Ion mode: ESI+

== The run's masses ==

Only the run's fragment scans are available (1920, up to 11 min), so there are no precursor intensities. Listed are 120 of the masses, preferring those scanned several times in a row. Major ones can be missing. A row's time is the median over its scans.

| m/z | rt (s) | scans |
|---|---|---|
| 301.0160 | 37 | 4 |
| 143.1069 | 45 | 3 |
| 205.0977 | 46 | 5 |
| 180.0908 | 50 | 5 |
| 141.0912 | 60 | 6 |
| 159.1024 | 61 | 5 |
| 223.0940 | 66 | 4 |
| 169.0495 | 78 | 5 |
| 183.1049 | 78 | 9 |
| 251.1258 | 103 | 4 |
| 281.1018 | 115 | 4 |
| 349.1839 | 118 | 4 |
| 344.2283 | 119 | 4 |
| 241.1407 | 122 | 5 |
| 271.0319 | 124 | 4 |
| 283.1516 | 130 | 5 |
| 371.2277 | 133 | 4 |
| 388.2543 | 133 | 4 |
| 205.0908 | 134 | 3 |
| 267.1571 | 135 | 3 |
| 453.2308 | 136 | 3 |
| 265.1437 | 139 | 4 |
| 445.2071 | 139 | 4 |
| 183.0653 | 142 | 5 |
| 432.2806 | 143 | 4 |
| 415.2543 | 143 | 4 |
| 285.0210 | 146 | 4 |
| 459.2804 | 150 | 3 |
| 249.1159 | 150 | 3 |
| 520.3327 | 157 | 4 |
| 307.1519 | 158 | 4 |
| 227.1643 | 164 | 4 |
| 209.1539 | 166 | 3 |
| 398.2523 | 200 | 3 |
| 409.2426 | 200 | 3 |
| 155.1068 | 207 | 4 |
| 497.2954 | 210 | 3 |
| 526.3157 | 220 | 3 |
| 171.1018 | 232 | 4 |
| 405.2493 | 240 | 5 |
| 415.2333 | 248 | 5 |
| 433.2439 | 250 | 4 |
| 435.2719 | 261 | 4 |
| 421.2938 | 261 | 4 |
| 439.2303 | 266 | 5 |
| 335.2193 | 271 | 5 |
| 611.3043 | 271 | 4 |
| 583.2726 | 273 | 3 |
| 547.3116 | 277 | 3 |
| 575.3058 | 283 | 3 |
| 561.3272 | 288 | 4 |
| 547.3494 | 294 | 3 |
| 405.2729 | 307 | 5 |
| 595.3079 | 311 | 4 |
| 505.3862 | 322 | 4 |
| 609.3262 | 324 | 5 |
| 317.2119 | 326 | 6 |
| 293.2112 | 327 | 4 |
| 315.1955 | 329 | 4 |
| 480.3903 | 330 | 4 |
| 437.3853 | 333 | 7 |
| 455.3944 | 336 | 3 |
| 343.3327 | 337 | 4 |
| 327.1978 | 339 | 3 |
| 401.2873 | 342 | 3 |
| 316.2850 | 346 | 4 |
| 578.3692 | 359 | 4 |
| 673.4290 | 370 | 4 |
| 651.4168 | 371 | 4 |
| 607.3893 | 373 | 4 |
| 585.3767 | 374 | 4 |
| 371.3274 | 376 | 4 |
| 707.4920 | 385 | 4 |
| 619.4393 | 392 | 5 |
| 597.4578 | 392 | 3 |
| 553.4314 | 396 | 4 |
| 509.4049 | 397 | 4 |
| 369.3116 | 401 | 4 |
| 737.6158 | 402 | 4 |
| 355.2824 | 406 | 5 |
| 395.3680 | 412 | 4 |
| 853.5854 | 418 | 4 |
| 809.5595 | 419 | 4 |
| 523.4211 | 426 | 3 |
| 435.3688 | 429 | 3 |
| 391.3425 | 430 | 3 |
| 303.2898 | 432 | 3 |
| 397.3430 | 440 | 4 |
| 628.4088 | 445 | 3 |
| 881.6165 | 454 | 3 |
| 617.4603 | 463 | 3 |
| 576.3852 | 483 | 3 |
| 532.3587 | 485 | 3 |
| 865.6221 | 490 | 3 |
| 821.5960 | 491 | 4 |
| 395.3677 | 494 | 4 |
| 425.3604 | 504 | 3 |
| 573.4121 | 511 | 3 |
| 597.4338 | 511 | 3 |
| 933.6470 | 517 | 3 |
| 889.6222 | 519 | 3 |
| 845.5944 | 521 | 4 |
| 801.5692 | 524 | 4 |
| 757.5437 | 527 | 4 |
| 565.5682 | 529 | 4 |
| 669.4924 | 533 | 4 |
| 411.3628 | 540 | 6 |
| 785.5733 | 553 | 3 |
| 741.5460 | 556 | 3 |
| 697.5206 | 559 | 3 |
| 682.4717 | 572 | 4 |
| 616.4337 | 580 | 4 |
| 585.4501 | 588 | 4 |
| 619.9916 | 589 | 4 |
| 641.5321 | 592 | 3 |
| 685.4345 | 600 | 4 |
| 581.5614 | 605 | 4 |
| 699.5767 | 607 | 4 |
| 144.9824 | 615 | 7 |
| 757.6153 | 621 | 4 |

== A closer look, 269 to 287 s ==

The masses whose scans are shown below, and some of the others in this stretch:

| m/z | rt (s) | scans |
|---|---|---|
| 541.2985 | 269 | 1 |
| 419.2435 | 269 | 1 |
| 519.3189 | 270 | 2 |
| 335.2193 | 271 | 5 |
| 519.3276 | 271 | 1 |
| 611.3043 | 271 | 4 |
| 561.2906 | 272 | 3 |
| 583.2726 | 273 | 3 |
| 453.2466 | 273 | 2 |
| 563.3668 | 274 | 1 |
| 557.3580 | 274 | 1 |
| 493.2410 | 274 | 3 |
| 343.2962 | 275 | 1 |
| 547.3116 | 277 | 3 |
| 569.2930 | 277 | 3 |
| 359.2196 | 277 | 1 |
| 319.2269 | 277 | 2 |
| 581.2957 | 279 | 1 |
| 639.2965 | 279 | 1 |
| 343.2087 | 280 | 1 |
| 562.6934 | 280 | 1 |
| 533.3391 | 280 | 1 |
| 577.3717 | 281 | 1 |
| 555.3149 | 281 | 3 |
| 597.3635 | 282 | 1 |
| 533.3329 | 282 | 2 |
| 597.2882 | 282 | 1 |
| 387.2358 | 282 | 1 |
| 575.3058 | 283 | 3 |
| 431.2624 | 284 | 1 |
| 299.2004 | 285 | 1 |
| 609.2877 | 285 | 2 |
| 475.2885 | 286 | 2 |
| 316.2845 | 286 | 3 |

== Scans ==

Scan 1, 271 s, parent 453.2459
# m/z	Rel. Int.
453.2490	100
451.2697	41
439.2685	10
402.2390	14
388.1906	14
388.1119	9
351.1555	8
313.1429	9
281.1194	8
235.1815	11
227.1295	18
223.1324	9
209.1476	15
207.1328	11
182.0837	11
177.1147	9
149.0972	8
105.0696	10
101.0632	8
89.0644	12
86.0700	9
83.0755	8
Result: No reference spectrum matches. No formula scored well. Fragments with one fitting formula: 105.0696 C8H9+.

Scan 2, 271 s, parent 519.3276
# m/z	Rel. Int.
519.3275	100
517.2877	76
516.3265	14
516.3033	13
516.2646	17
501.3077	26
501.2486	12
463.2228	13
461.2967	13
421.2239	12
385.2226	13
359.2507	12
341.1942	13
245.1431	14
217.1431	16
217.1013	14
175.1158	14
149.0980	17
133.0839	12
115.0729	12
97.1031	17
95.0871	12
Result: Best ion formula, uncertain: C28H48NaO7+. A better scan would help confirm this.

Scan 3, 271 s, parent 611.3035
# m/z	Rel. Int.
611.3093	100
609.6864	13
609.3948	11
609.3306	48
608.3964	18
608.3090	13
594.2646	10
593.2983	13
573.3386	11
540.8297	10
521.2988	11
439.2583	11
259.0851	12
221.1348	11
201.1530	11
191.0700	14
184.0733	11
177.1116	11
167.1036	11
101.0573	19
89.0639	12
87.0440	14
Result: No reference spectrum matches. No formula scored well. Fragments with one fitting formula: 87.0440 C4H7O2+.

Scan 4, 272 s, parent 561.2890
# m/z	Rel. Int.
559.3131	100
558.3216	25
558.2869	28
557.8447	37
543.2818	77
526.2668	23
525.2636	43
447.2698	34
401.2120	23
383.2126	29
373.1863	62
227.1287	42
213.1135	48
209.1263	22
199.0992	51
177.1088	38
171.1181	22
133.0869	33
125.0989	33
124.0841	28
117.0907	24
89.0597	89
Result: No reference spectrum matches. No formula scored well. Fragments with one fitting formula: 89.0597 C4H9O2+.

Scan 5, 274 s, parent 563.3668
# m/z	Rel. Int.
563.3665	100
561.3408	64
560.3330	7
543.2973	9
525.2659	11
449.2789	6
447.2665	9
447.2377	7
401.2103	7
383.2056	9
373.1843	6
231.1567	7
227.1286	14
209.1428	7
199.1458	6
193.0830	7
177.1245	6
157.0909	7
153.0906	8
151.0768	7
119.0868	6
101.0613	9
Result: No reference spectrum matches. No formula scored well.

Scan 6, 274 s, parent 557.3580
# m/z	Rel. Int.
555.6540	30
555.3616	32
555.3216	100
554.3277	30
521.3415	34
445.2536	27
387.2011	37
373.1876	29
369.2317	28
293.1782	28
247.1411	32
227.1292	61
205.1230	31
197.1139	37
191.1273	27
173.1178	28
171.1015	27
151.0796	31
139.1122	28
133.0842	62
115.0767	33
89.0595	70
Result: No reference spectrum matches. No formula scored well. Fragments with one fitting formula: 173.1178 C9H17O3+, 139.1122 C9H15O+, 89.0595 C4H9O2+.

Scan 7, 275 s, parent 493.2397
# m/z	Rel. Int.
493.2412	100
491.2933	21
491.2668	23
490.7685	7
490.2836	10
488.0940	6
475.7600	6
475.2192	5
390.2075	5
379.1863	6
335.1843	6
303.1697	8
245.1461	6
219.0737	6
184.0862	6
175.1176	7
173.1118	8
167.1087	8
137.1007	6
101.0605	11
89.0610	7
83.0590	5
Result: Best ion formula, uncertain: C24H38NaO9+. Another ion of the same compound would help confirm this.

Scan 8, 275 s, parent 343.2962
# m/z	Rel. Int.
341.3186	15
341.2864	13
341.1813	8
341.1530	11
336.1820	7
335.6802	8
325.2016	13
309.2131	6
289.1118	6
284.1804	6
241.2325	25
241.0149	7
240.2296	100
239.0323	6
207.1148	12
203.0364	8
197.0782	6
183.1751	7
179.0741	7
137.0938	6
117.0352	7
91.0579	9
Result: Best ion formula, uncertain: C19H39N2O3+. Some main peaks are unassigned, so the spectrum may be mixed.

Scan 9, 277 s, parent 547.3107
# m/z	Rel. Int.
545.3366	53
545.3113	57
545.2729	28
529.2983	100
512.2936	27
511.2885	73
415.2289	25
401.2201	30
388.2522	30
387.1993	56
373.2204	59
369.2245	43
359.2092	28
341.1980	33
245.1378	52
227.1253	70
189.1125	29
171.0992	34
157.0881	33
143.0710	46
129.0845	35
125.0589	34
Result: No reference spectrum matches. No formula scored well. Losses from the precursor: 2 H2O to 511.2885. Fragments with one fitting formula: 143.0710 C7H11O3+.

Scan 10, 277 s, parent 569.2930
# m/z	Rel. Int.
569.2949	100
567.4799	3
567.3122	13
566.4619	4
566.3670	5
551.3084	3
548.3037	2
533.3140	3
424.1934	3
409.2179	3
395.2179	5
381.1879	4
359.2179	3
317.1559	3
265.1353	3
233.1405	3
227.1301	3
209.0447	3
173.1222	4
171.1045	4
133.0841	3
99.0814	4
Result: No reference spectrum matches. No formula scored well.

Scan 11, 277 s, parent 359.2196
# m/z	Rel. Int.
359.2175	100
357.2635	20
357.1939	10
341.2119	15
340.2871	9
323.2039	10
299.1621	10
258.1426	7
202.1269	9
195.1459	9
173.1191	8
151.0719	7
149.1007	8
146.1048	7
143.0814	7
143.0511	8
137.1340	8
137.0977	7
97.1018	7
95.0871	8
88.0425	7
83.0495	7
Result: Best ion formula, uncertain: C20H32NaO4+.

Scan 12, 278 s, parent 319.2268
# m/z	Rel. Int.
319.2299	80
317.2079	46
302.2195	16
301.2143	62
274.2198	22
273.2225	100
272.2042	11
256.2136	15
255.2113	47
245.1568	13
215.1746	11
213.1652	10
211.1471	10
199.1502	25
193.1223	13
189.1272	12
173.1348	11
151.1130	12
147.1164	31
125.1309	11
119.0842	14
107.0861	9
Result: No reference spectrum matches. No formula scored well. Losses from the precursor: CH2O2 to 273.2225, CH2O2 + H2O to 255.2113. Fragments with one fitting formula: 147.1164 C11H15+, 107.0861 C8H11+.

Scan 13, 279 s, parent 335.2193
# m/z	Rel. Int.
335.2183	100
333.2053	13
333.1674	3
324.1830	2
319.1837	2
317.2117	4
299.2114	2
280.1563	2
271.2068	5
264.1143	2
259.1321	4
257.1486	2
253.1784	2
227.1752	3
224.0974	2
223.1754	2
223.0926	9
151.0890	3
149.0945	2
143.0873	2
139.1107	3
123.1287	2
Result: Best ion formula, uncertain: C18H32NaO4+. A better scan would help confirm this.

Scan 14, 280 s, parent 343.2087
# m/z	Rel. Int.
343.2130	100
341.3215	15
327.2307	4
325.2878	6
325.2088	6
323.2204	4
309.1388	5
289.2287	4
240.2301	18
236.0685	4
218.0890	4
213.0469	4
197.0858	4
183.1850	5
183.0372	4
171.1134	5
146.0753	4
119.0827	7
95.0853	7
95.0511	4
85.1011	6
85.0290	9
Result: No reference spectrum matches. No formula scored well. Fragments with one fitting formula: 95.0853 C7H11+, 85.1011 C6H13+, 85.0290 C4H5O2+.

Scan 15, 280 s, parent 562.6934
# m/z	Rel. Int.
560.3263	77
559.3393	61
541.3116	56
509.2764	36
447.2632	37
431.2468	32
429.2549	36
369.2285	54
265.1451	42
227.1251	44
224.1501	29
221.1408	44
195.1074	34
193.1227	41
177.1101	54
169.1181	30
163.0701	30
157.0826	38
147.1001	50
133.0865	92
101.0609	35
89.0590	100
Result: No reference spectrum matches. No formula scored well. Fragments with one fitting formula: 89.0590 C4H9O2+.

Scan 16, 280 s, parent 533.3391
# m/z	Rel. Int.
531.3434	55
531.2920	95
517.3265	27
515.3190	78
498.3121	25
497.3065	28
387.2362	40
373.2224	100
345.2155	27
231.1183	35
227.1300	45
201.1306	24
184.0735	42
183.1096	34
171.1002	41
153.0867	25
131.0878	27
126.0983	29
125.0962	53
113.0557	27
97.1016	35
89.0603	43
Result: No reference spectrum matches. No formula scored well. Fragments with one fitting formula: 125.0962 C8H13O+, 97.1016 C7H13+, 89.0603 C4H9O2+.

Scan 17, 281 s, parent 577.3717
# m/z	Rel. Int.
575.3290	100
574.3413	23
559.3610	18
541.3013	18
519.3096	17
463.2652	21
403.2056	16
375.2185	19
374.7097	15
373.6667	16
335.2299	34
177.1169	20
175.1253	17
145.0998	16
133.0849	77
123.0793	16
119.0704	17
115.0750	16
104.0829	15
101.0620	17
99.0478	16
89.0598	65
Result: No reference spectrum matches. No formula scored well. Losses from the precursor: H2O to 559.3610. Fragments with one fitting formula: 119.0704 C5H11O3+, 89.0598 C4H9O2+.

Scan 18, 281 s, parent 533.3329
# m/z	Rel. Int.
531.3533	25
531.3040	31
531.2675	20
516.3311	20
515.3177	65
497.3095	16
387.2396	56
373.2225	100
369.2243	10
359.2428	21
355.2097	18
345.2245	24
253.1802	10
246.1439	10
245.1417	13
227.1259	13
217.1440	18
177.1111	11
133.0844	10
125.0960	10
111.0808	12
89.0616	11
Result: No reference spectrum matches. No formula scored well. Fragments with one fitting formula: 125.0960 C8H13O+, 111.0808 C7H11O+.

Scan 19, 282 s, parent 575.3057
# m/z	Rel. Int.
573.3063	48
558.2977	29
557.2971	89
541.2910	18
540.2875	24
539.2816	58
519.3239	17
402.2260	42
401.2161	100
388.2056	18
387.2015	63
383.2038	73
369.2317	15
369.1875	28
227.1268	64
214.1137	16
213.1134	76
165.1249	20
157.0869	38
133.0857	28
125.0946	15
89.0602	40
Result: Best ion formula, uncertain: C28H47O12+. A better scan would help confirm this.

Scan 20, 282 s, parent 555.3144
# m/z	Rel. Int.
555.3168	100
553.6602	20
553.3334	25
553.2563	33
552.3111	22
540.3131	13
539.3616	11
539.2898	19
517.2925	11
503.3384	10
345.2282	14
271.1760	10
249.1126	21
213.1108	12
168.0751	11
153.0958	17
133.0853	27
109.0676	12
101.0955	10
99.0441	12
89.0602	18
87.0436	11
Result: Best ion formula, uncertain: C27H48NaO10+. Another ion of the same compound would help confirm this.

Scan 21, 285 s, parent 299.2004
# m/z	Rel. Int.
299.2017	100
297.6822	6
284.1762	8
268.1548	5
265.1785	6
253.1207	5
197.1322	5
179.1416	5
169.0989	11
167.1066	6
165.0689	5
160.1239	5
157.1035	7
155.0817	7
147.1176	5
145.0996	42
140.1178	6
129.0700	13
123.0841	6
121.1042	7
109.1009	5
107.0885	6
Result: Best ion formula, uncertain: C20H27O2+.

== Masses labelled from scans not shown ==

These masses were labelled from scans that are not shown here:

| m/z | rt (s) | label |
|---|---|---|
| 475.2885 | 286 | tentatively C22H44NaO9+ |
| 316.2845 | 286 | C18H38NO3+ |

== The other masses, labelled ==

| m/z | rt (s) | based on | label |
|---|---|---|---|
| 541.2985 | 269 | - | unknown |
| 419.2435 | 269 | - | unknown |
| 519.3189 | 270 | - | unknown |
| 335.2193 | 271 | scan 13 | tentatively C18H32NaO4+ |
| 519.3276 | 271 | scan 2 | tentatively C28H48NaO7+ |
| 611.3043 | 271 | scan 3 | unknown |
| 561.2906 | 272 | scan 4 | unknown |
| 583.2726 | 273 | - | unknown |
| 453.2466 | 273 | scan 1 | unknown |
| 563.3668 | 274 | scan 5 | unknown |
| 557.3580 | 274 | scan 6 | unknown |
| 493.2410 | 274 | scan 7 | tentatively C24H38NaO9+ |
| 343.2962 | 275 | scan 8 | tentatively C19H39N2O3+ (the spectrum may be mixed) |
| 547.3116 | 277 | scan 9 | unknown |
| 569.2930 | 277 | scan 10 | unknown |
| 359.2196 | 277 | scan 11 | tentatively C20H32NaO4+ |
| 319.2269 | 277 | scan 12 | unknown |
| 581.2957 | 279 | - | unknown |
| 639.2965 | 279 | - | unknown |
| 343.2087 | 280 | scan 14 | unknown |
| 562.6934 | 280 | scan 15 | unknown |
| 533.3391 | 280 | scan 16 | unknown |
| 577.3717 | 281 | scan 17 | unknown |
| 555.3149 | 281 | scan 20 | tentatively C27H48NaO10+ |
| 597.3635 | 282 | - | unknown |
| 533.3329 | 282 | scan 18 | unknown |
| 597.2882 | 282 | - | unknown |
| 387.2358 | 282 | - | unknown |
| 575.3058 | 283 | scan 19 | tentatively C28H47O12+ |
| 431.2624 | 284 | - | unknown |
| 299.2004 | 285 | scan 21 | tentatively C20H27O2+ |
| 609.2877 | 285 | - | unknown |